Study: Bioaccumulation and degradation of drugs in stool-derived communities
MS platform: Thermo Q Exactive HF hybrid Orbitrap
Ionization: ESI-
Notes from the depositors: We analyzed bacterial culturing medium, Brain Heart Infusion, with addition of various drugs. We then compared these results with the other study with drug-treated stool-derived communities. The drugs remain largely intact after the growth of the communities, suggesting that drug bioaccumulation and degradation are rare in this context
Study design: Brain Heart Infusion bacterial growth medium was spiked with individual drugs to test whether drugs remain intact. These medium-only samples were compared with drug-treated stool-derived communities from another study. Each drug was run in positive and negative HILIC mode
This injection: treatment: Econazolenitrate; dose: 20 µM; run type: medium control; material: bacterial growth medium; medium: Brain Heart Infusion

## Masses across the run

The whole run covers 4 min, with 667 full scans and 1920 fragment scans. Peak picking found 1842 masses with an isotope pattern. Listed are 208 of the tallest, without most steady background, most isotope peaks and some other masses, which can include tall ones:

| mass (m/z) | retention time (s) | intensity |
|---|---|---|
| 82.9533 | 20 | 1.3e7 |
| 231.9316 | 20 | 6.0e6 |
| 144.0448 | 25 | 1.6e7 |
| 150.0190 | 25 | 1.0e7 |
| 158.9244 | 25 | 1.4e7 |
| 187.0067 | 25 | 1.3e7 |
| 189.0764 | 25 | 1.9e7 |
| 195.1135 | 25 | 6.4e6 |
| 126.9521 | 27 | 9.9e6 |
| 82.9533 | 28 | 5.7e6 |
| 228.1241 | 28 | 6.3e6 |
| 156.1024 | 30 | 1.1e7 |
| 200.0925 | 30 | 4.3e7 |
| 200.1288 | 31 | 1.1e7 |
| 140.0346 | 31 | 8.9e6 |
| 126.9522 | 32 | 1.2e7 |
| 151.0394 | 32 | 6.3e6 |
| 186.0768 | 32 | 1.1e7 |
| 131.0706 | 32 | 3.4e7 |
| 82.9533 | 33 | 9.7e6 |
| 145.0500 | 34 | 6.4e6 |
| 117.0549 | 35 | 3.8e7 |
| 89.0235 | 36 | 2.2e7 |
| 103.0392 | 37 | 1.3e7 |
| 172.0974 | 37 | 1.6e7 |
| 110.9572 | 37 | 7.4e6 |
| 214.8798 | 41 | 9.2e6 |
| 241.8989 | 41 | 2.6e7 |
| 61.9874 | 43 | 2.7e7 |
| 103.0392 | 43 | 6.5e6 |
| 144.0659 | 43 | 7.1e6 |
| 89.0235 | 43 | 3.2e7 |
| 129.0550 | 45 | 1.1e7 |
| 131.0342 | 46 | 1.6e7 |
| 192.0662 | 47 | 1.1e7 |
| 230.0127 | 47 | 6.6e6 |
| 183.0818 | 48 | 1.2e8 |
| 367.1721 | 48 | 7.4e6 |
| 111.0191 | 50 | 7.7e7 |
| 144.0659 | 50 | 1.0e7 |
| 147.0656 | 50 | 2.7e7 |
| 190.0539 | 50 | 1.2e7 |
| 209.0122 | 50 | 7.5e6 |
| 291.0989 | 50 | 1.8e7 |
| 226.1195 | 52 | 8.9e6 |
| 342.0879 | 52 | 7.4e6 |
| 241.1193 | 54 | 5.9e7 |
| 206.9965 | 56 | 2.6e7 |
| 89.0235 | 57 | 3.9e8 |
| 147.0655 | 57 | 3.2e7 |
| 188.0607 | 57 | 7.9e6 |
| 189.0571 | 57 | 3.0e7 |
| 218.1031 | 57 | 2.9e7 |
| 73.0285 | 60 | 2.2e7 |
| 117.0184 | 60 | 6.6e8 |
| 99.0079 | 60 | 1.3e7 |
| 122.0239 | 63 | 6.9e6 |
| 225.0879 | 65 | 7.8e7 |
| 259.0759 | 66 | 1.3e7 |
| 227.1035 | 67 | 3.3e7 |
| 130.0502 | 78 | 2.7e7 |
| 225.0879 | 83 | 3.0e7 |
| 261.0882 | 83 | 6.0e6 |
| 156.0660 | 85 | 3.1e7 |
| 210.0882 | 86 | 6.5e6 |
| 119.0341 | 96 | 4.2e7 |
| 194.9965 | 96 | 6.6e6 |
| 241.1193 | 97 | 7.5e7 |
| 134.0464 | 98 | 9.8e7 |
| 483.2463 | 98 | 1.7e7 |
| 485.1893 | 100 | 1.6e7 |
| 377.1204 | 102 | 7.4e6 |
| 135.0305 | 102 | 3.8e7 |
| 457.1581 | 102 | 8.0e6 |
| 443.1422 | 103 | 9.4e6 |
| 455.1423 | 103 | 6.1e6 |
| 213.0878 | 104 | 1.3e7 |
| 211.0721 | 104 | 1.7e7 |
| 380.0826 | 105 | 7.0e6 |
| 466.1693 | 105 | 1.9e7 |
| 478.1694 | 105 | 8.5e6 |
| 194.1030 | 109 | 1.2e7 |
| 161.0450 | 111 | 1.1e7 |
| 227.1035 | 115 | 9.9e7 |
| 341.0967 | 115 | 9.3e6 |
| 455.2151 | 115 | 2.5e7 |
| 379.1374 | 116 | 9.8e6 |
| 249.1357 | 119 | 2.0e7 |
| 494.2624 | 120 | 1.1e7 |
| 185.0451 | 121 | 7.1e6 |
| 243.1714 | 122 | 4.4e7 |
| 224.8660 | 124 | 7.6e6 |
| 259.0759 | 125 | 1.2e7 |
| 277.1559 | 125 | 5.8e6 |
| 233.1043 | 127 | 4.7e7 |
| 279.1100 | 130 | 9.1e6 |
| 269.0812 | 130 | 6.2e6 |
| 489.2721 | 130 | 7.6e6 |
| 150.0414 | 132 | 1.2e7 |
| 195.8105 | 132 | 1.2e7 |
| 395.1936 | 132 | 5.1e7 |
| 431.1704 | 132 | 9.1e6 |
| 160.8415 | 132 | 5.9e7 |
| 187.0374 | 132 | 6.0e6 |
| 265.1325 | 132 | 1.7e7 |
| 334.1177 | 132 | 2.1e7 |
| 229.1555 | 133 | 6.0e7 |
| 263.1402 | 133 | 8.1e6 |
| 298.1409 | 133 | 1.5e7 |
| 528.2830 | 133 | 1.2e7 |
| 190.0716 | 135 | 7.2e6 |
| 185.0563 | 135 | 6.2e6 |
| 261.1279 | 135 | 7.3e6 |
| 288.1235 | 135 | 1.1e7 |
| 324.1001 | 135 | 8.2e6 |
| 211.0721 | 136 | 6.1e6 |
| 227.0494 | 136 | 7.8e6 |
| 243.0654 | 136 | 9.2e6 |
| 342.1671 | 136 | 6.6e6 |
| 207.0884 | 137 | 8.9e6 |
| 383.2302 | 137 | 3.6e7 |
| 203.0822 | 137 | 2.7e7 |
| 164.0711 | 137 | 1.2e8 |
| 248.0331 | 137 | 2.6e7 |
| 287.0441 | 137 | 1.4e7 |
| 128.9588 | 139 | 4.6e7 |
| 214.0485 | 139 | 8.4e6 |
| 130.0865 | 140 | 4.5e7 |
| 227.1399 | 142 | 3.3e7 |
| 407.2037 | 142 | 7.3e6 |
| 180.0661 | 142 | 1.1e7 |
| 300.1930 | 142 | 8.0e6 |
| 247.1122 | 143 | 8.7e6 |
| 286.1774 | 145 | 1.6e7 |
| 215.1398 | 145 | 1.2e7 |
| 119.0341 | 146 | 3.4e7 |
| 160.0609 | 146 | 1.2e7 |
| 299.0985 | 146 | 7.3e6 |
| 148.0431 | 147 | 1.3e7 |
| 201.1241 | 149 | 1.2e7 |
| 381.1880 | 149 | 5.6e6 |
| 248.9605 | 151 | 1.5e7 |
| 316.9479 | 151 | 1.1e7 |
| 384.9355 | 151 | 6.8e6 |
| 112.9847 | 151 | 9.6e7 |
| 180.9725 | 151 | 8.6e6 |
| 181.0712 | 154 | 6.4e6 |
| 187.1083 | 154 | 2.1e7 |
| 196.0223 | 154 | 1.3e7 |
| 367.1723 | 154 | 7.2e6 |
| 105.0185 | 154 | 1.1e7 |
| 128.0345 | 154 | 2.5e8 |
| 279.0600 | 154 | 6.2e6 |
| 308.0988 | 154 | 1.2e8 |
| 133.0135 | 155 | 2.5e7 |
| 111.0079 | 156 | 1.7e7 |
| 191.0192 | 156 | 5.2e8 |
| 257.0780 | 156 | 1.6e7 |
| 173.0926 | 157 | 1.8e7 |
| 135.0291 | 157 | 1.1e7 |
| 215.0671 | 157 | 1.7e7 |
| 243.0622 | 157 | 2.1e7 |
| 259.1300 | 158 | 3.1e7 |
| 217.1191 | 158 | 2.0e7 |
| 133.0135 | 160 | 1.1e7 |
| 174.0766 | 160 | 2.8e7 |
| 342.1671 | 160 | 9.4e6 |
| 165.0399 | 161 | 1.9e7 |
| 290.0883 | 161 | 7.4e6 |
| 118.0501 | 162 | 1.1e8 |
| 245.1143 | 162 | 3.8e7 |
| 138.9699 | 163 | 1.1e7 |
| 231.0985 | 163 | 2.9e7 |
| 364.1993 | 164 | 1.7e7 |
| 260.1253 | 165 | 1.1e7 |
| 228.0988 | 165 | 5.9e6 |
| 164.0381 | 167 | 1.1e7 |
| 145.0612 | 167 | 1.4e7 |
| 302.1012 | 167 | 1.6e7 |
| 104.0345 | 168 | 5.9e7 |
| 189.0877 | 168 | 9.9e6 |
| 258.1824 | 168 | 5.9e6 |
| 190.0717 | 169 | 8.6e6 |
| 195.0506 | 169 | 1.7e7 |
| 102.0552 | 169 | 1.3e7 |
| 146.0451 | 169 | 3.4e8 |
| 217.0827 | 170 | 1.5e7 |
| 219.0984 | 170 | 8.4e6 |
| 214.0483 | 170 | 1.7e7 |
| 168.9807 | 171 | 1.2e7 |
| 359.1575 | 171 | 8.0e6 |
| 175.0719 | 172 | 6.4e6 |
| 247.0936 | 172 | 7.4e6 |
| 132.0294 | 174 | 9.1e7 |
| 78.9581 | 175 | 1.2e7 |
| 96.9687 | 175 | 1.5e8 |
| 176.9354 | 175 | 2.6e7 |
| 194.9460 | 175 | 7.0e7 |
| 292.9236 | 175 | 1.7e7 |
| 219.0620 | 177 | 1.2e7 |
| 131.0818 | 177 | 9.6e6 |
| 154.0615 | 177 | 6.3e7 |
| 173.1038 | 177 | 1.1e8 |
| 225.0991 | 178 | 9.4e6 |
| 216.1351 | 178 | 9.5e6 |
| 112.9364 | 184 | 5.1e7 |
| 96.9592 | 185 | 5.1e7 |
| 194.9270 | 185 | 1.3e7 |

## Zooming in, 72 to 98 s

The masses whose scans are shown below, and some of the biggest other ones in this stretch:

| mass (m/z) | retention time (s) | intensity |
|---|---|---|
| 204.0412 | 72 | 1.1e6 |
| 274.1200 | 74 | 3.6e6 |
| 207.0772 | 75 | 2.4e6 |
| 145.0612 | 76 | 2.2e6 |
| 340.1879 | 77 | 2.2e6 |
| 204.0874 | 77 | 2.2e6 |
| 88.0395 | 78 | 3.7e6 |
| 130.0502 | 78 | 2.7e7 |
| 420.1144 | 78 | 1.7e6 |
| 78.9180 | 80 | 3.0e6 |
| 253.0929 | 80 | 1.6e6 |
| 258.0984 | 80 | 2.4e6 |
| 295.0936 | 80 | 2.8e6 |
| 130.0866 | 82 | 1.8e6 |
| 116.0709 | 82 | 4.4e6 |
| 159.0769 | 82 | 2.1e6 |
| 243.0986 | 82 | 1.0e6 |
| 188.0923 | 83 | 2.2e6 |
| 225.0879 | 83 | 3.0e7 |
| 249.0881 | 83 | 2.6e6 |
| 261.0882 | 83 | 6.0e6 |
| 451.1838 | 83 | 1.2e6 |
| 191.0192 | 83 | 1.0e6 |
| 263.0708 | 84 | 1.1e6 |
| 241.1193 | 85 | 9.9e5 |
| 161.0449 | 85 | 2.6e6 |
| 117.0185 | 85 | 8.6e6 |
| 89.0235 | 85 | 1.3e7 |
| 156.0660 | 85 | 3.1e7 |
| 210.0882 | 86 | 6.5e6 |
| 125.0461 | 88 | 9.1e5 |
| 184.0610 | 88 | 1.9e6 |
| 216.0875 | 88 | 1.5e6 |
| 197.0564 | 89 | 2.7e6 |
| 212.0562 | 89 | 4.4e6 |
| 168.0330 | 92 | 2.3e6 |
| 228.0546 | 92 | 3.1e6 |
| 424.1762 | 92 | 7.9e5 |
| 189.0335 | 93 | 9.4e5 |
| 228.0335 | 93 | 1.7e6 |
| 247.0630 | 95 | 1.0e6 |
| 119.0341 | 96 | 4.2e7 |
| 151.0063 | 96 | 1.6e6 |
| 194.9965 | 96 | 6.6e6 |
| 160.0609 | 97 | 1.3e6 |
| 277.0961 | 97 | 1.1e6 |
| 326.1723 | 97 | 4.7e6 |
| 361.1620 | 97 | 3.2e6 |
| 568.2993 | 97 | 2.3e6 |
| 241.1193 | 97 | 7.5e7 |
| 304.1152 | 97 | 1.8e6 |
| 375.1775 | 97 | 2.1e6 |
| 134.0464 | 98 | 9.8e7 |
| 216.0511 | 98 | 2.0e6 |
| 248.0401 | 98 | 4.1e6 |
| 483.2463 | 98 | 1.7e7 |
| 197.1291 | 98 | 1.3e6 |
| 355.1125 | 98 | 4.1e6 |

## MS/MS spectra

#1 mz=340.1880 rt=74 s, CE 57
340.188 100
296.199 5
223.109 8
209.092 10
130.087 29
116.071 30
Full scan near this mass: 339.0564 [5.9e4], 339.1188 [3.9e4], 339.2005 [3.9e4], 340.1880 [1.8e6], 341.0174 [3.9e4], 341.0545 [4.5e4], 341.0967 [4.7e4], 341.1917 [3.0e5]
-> Ion formula C16H26N3O5-; adduct and structure open.
Annotated peaks: 340.188 = C16H26N3O5- precursor; 223.109 = C11H15N2O3-; 209.092 = C10H13N2O3-; 130.087 = C6H12NO2-; 116.071 = C5H10NO2-

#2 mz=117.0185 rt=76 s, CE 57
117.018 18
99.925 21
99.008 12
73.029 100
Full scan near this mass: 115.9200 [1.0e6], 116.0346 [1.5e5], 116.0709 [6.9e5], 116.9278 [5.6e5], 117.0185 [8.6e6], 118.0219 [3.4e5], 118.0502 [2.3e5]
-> C4H5O4-; most likely C4H6O4 as [M-H]-. No structure assigned.
Ranked candidates for C4H6O4 [M-H]-: Succinic acid, O=C(O)CCC(=O)O (0.38); not listed (0.62)
Annotated peaks: 117.018 = C4H5O4- precursor; 99.008 = C4H3O3- (H2O lost); 73.029 = C3H5O2- (CO2 lost)

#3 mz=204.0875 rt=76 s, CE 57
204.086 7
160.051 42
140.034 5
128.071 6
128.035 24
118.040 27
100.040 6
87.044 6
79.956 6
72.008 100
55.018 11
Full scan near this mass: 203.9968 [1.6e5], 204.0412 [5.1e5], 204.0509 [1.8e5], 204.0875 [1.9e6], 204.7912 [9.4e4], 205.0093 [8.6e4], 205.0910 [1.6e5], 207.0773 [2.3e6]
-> Ion formula C8H14NO5-; adduct and structure open.
Ranked candidates for C8H15NO5 [M-H]-: COC(=O)C(C)NC(C(=O)O)C(C)O (in silico) (0.10); CCC(NC(C(=O)O)C(C)O)C(=O)O (0.09); not listed (0.81)
Annotated peaks: 204.086 = C8H14NO5- precursor; 140.034 = C6H6NO3-; 128.071 = C6H10NO2- (C2H4O3 lost); 128.035 = C5H6NO3- (C3H8O2 lost); 100.040 = C4H6NO2-; 87.044 = C4H7O2-; 72.008 = C2H2NO2-; 55.018 = C3H3O-

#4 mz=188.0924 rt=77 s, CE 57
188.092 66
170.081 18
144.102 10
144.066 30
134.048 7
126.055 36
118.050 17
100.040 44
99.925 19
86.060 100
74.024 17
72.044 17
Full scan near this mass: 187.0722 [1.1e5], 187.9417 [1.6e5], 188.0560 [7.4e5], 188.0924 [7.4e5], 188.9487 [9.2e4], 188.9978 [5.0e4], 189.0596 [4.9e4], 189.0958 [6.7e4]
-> C8H14NO4-; most likely C8H15NO4 as [M-H]-. No structure assigned.
Ranked candidates for C8H15NO4 [M-H]-: 2 -(Butylamido)-4-hydroxybutanoic acid, CCCC(=O)NC(CCO)C(=O)O (0.19); 4-hydroxy-2-(2-methylpropanoylamino)butanoic acid, CC(C)C(=O)NC(CCO)C(=O)O (in silico) (0.03); not listed (0.78)
Annotated peaks: 188.092 = C8H14NO4- precursor; 170.081 = C8H12NO3- (H2O lost); 144.102 = C7H14NO2- (CO2 lost); 144.066 = C6H10NO3- (C2H4O lost); 126.055 = C6H8NO2- (C2H6O2 lost); 118.050 = C4H8NO3- (C4H6O lost); 100.040 = C4H6NO2- (C4H8O2 lost); 86.060 = C4H8NO-; 74.024 = C2H4NO2-; 72.044 = C3H6NO-

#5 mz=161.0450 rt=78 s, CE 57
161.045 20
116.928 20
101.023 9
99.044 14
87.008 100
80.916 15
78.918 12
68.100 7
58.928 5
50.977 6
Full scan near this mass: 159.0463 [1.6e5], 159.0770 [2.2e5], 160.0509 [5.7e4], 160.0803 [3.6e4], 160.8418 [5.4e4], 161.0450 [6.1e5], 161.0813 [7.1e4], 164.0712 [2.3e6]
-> Ion formula C6H9O5-; adduct and structure open.
Annotated peaks: 161.045 = C6H9O5- precursor; 101.023 = C4H5O3- (C2H4O2 lost); 99.044 = C5H7O2- (CH2O3 lost); 87.008 = C3H3O3- (C3H6O2 lost)

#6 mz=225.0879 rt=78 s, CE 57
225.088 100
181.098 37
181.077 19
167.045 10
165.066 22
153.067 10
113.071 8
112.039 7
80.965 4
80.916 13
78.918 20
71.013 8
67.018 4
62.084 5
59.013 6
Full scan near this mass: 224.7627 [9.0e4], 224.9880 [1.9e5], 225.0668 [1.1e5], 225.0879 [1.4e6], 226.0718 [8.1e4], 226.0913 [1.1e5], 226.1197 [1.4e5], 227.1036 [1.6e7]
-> Ion formula C10H13N2O4-; adduct and structure open.
Annotated peaks: 225.088 = C10H13N2O4- precursor; 181.098 = C9H13N2O2- (CO2 lost); 167.045 = C7H7N2O3- (C3H6O lost); 165.066 = C8H9N2O2- (C2H4O2 lost); 153.067 = C7H9N2O2- (C3H4O2 lost); 113.071 = C5H9N2O-; 112.039 = C5H6NO2-; 71.013 = C3H3O2-; 67.018 = C4H3O-; 59.013 = C2H3O2-

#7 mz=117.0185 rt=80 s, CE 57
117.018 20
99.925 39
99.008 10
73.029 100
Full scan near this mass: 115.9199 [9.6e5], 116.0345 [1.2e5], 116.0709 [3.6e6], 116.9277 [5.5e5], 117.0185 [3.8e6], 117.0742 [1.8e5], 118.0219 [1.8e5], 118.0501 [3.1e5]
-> C4H5O4-; most likely C4H6O4 as [M-H]-. No structure assigned.
Ranked candidates for C4H6O4 [M-H]-: Succinic acid, O=C(O)CCC(=O)O (0.38); not listed (0.62)
Annotated peaks: 117.018 = C4H5O4- precursor; 99.008 = C4H3O3- (H2O lost); 73.029 = C3H5O2- (CO2 lost)

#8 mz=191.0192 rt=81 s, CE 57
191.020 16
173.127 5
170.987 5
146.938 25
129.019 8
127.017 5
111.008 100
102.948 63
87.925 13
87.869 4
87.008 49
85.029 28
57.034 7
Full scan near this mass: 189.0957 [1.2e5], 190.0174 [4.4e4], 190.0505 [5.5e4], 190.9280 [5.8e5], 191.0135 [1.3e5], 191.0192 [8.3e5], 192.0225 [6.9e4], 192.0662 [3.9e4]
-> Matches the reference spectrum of Citric acid. Formula C6H8O7, ion [M-H]-, structure O=C(O)CC(O)(CC(=O)O)C(=O)O.
Annotated peaks: 191.020 = C6H7O7- precursor; 129.019 = C5H5O4- (CH2O3 lost); 111.008 = C5H3O3- (CH4O4 lost); 87.008 = C3H3O3-; 85.029 = C4H5O2-; 57.034 = C3H5O-

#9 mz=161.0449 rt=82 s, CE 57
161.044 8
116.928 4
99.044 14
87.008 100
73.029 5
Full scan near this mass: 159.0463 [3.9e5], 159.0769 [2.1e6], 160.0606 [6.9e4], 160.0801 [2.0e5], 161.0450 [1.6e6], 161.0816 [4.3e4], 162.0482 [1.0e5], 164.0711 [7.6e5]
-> Ion formula C6H9O5-; adduct and structure open.
Annotated peaks: 161.044 = C6H9O5- precursor; 99.044 = C5H7O2- (CH2O3 lost); 87.008 = C3H3O3- (C3H6O2 lost); 73.029 = C3H5O2- (C3H4O3 lost)

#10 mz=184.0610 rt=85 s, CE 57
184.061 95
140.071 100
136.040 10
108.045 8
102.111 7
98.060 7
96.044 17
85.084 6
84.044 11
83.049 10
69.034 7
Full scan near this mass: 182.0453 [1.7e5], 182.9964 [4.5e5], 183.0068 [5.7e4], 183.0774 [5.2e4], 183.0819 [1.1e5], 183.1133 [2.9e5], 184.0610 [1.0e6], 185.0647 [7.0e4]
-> C8H10NO4-; most likely C8H11NO4 as [M-H]-. No structure assigned.
Ranked candidates for C8H11NO4 [M-H]-: Eglumegad, NC1(C(=O)O)CCC2C(C(=O)O)C21 (0.28); 1-(2-oxopropanoyl)pyrrolidine-2-carboxylic acid, CC(=O)C(=O)N1CCCC1C(=O)O (0.04); not listed (0.68)
Annotated peaks: 184.061 = C8H10NO4- precursor; 140.071 = C7H10NO2- (CO2 lost); 136.040 = C7H6NO2- (CH4O2 lost); 108.045 = C6H6NO- (C2H4O3 lost); 98.060 = C5H8NO- (C3H2O3 lost); 96.044 = C5H6NO- (C3H4O3 lost); 84.044 = C4H6NO-; 83.049 = C5H7O-; 69.034 = C4H5O-

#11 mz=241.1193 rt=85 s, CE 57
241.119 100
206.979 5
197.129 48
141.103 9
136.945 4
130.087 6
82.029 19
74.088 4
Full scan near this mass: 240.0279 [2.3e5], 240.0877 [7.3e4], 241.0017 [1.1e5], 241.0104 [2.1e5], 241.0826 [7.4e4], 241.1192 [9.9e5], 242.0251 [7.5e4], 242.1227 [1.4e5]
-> C11H17N2O4-; most likely C11H18N2O4 as [M-H]-. No structure assigned.
Ranked candidates for C11H18N2O4 [M-H]-: Pyroglutamylleucine, CC(C)CC(NC(=O)C1CCC(=O)N1)C(=O)O (0.41); PyroglutamylIsoleucine, CCC(C)C(NC(=O)C1CCC(=O)N1)C(=O)O (0.28); 2-[(5-oxopyrrolidine-2-carbonyl)amino]hexanoic acid, CCCCC(NC(=O)C1CCC(=O)N1)C(=O)O (0.05); not listed (0.26)
Annotated peaks: 241.119 = C11H17N2O4- precursor; 197.129 = C10H17N2O2- (CO2 lost); 141.103 = C7H13N2O-; 130.087 = C6H12NO2-; 82.029 = C4H4NO-

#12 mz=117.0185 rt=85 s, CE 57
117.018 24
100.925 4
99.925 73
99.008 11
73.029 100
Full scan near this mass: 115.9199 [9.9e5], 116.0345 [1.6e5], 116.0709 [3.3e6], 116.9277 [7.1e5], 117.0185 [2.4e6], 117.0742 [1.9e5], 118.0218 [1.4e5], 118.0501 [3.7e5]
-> C4H5O4-; most likely C4H6O4 as [M-H]-. No structure assigned.
Ranked candidates for C4H6O4 [M-H]-: Succinic acid, O=C(O)CCC(=O)O (0.38); not listed (0.62)
Annotated peaks: 117.018 = C4H5O4- precursor; 99.008 = C4H3O3- (H2O lost); 73.029 = C3H5O2- (CO2 lost)

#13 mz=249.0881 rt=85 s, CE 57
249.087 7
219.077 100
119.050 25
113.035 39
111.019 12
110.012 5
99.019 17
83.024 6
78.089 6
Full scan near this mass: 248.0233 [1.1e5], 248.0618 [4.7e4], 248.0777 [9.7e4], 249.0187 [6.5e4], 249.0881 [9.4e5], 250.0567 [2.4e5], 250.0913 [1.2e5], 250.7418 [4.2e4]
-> Ion formula C12H13N2O4-; adduct and structure open.
Annotated peaks: 249.087 = C12H13N2O4- precursor; 219.077 = C11H11N2O3- (CH2O lost); 119.050 = C8H7O-; 113.035 = C4H5N2O2-; 111.019 = C4H3N2O2-; 99.019 = C3H3N2O2-; 83.024 = C3H3N2O-

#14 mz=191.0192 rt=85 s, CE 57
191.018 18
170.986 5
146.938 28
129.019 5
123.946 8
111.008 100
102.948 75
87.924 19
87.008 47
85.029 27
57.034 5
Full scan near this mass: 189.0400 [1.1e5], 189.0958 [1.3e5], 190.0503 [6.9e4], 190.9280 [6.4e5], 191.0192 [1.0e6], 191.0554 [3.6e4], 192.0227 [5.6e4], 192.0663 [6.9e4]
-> [M-H]-, C6H8O7, O=C(O)CC(O)(CC(=O)O)C(=O)O, Citric acid [level 2] Stereochemistry is not determined.
Annotated peaks: 191.018 = C6H7O7- precursor; 129.019 = C5H5O4- (CH2O3 lost); 111.008 = C5H3O3- (CH4O4 lost); 87.008 = C3H3O3-; 85.029 = C4H5O2-; 57.034 = C3H5O-

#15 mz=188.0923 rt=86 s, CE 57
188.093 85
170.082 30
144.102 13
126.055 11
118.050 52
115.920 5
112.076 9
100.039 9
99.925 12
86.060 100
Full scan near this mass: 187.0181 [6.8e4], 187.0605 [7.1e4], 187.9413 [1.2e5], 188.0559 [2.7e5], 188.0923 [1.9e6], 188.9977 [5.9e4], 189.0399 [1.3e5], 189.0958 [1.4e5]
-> C8H14NO4-; most likely C8H15NO4 as [M-H]-. No structure assigned.
Ranked candidates for C8H15NO4 [M-H]-: 2 -(Butylamido)-4-hydroxybutanoic acid, CCCC(=O)NC(CCO)C(=O)O (0.20); 4-hydroxy-2-(2-methylpropanoylamino)butanoic acid, CC(C)C(=O)NC(CCO)C(=O)O (in silico) (0.03); not listed (0.77)
Annotated peaks: 188.093 = C8H14NO4- precursor; 170.082 = C8H12NO3- (H2O lost); 144.102 = C7H14NO2- (CO2 lost); 126.055 = C6H8NO2- (C2H6O2 lost); 118.050 = C4H8NO3- (C4H6O lost); 112.076 = C6H10NO- (C2H4O3 lost); 100.039 = C4H6NO2- (C4H8O2 lost); 86.060 = C4H8NO-

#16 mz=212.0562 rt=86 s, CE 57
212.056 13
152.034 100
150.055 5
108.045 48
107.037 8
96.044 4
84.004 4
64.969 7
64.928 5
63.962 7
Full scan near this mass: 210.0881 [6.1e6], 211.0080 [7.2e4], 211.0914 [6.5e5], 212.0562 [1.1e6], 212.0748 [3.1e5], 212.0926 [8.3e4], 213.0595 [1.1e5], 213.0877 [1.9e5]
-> Ion formula C9H10NO5-; adduct and structure open.
Annotated peaks: 212.056 = C9H10NO5- precursor; 152.034 = C7H6NO3- (C2H4O2 lost); 150.055 = C8H8NO2- (CH2O3 lost); 108.045 = C6H6NO-; 96.044 = C5H6NO-

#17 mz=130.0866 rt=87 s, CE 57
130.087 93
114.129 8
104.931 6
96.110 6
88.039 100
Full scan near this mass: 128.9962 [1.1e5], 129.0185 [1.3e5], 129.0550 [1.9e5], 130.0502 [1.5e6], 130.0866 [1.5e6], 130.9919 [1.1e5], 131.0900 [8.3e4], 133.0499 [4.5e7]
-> Ion formula C6H12NO2-; adduct and structure open.
Annotated peaks: 130.087 = C6H12NO2- precursor; 88.039 = C3H6NO2- (C3H6 lost)

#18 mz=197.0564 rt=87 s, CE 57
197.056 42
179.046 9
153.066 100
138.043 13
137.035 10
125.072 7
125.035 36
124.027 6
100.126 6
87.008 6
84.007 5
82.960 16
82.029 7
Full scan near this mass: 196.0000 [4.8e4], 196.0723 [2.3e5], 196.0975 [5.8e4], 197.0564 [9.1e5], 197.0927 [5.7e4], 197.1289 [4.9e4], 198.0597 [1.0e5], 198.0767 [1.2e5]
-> Ion formula C8H9N2O4-; adduct and structure open.
Annotated peaks: 197.056 = C8H9N2O4- precursor; 179.046 = C8H7N2O3- (H2O lost); 153.066 = C7H9N2O2- (CO2 lost); 137.035 = C6H5N2O2- (C2H4O2 lost); 125.072 = C6H9N2O- (C2O3 lost); 125.035 = C5H5N2O2- (C3H4O2 lost); 87.008 = C3H3O3-; 84.007 = C3H2NO2-; 82.029 = C4H4NO-

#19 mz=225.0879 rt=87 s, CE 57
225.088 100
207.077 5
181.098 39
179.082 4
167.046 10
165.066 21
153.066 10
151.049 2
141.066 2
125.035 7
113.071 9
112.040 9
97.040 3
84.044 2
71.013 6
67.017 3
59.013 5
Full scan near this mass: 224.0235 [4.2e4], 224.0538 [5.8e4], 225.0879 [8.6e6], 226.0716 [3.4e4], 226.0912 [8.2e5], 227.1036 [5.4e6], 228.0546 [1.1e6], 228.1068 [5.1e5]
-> Ion formula C10H13N2O4-; adduct and structure open. Class: Carboxylic acids and derivatives.
Annotated peaks: 225.088 = C10H13N2O4- precursor; 207.077 = C10H11N2O3- (H2O lost); 181.098 = C9H13N2O2- (CO2 lost); 179.082 = C9H11N2O2- (CH2O2 lost); 167.046 = C7H7N2O3- (C3H6O lost); 165.066 = C8H9N2O2- (C2H4O2 lost); 153.066 = C7H9N2O2- (C3H4O2 lost); 151.049 = C7H7N2O2- (C3H6O2 lost); 141.066 = C6H9N2O2- (C4H4O2 lost); 125.035 = C5H5N2O2-; 113.071 = C5H9N2O-; 112.040 = C5H6NO2-; 97.040 = C4H5N2O-; 84.044 = C4H6NO-; 71.013 = C3H3O2-; 67.017 = C4H3O-; 59.013 = C2H3O2-

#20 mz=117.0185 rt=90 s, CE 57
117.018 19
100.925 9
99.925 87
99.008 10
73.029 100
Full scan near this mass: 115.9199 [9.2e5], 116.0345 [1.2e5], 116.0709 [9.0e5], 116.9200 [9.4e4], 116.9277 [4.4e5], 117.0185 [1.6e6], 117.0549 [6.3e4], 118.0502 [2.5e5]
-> C4H5O4-; most likely C4H6O4 as [M-H]-. No structure assigned.
Ranked candidates for C4H6O4 [M-H]-: Succinic acid, O=C(O)CCC(=O)O (0.38); not listed (0.62)
Annotated peaks: 117.018 = C4H5O4- precursor; 99.008 = C4H3O3- (H2O lost); 73.029 = C3H5O2- (CO2 lost)

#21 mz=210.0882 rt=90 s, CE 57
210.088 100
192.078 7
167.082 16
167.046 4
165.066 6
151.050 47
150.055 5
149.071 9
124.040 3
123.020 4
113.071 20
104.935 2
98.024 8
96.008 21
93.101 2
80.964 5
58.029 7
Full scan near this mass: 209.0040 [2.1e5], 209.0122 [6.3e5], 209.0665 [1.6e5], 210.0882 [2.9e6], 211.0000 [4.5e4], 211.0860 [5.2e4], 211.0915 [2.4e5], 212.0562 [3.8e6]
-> Ion formula C9H12N3O3-; adduct and structure open.
Annotated peaks: 210.088 = C9H12N3O3- precursor; 192.078 = C9H10N3O2- (H2O lost); 167.082 = C8H11N2O2- (HNCO lost); 167.046 = C7H7N2O3- (C2H5N lost); 165.066 = C8H9N2O2- (CH3NO lost); 151.050 = C7H7N2O2- (C2H5NO lost); 150.055 = C8H8NO2- (CH4N2O lost); 149.071 = C8H9N2O- (CH3NO2 lost); 124.040 = C6H6NO2- (C3H6N2O lost); 123.020 = C5H3N2O2- (C4H9NO lost); 113.071 = C5H9N2O- (C4H3NO2 lost); 98.024 = C4H4NO2-; 96.008 = C4H2NO2-; 58.029 = C2H4NO-

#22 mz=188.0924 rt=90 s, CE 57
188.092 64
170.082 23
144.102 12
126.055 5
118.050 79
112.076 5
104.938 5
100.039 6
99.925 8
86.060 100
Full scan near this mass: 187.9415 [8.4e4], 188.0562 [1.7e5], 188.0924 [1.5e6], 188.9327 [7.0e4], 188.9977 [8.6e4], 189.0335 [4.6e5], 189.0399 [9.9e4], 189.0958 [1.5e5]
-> C8H14NO4-; most likely C8H15NO4 as [M-H]-. No structure assigned.
Ranked candidates for C8H15NO4 [M-H]-: 2 -(Butylamido)-4-hydroxybutanoic acid, CCCC(=O)NC(CCO)C(=O)O (0.20); 4-hydroxy-2-(2-methylpropanoylamino)butanoic acid, CC(C)C(=O)NC(CCO)C(=O)O (in silico) (0.03); not listed (0.77)
Annotated peaks: 188.092 = C8H14NO4- precursor; 170.082 = C8H12NO3- (H2O lost); 144.102 = C7H14NO2- (CO2 lost); 126.055 = C6H8NO2- (C2H6O2 lost); 118.050 = C4H8NO3- (C4H6O lost); 112.076 = C6H10NO- (C2H4O3 lost); 100.039 = C4H6NO2- (C4H8O2 lost); 86.060 = C4H8NO-

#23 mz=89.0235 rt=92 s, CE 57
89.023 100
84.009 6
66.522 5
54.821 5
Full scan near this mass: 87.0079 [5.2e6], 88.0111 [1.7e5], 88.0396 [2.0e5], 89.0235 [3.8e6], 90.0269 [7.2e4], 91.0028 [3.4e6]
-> Ion formula C3H5O3-; adduct and structure open. A better scan would help confirm this.

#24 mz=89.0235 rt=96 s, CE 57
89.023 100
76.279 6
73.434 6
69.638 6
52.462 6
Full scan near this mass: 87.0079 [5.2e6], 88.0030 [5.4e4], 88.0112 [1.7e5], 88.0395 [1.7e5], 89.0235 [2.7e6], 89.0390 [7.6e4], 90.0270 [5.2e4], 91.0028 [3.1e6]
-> Ion formula C3H5O3-; adduct and structure open. A better scan would help confirm this.

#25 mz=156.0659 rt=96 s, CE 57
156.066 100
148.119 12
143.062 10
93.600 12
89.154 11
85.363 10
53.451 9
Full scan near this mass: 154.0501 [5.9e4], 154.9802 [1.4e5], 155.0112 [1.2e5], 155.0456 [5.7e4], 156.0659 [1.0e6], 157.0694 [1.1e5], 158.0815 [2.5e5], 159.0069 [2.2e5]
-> Tentative composition C7H10NO3-. A better scan would help confirm this.

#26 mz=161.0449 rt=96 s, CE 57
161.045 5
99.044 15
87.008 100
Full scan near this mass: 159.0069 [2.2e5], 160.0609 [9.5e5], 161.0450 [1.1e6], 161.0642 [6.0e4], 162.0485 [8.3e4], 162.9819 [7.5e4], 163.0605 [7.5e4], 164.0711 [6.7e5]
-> Ion formula C6H9O5-; adduct and structure open.
Annotated peaks: 161.045 = C6H9O5- precursor; 99.044 = C5H7O2- (CH2O3 lost); 87.008 = C3H3O3- (C3H6O2 lost)

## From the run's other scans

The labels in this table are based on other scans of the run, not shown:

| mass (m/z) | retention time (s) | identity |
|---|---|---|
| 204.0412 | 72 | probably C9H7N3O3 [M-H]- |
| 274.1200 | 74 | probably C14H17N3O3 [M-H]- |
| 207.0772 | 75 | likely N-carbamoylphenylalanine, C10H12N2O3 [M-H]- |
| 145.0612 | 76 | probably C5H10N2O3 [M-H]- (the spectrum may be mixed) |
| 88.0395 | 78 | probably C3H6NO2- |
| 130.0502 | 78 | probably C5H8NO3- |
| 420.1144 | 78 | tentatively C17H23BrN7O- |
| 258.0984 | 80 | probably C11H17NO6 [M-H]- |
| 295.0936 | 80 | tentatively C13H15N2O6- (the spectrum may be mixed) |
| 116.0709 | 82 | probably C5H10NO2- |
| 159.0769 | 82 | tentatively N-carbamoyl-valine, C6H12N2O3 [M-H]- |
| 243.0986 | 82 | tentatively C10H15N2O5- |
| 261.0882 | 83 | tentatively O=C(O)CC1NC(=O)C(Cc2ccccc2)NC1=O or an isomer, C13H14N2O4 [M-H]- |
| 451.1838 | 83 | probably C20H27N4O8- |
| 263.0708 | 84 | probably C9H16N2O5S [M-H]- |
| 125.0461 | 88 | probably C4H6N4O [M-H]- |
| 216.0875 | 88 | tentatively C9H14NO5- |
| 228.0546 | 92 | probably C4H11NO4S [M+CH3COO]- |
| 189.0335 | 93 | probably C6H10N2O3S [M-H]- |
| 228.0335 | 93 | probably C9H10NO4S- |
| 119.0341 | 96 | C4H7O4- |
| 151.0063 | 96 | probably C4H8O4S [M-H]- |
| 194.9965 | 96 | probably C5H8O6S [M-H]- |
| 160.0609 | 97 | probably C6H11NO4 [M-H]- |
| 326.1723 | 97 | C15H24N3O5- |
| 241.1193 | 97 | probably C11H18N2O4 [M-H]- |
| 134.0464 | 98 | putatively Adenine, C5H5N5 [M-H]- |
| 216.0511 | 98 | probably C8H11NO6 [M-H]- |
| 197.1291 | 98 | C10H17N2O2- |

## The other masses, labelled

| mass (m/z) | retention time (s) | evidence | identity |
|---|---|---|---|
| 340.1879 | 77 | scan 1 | C16H26N3O5- |
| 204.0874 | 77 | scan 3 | C8H14NO5- |
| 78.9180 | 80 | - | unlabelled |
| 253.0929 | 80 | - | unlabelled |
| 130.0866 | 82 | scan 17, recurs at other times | C6H12NO2- (perhaps background, or a peak's tail) |
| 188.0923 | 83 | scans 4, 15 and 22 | probably C8H15NO4 [M-H]- |
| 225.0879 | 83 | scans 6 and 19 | C10H13N2O4- |
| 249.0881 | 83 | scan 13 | C12H13N2O4- |
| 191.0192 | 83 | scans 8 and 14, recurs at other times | putatively Citric acid, C6H8O7 [M-H]- (perhaps background, or a peak's tail) |
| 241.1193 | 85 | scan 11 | probably C11H18N2O4 [M-H]- |
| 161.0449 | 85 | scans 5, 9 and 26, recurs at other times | C6H9O5- (perhaps background, or a peak's tail) |
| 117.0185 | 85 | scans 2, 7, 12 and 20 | probably C4H6O4 [M-H]- |
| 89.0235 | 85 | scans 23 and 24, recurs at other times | probably C3H5O3- (perhaps background, or a peak's tail) |
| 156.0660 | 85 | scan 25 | tentatively C7H10NO3- |
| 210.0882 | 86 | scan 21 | C9H12N3O3- |
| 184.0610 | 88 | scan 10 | probably C8H11NO4 [M-H]- |
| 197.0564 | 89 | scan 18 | C8H9N2O4- |
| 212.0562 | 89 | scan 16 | C9H10NO5- |
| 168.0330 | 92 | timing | probably [M-H]- of the molecule that gives 228.0546 (C4H11NO4S) |
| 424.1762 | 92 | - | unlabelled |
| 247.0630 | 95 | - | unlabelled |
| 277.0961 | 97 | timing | probably [M+Cl]- of the molecule that gives 241.1193 (C11H18N2O4) |
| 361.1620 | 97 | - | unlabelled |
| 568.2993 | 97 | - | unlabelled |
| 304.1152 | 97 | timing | probably [M+NO3]- of the molecule that gives 241.1193 (C11H18N2O4) |
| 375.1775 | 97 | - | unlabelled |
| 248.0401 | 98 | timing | probably [M+CF3COO]- of the molecule that gives 134.0464 (putatively Adenine) |
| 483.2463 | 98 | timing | probably [2M-H]- of the molecule that gives 241.1193 (C11H18N2O4) |
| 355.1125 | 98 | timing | probably [M+CF3COO]- of the molecule that gives 241.1193 (C11H18N2O4) |

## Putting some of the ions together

- At 92 s, 2 masses probably come from one molecule, C4H11NO4S: 228.0546 [M+CH3COO]- and 168.0330 [M-H]-.
- At 97 s, 5 masses probably come from one molecule, C11H18N2O4: 241.1193 [M-H]-, 277.0961 [M+Cl]-, 304.1152 [M+NO3]-, 355.1125 [M+CF3COO]- and 483.2463 [2M-H]-.
- At 98 s, 2 masses probably come from one molecule, putatively Adenine (C5H5N5): 134.0464 [M-H]- and 248.0401 [M+CF3COO]-.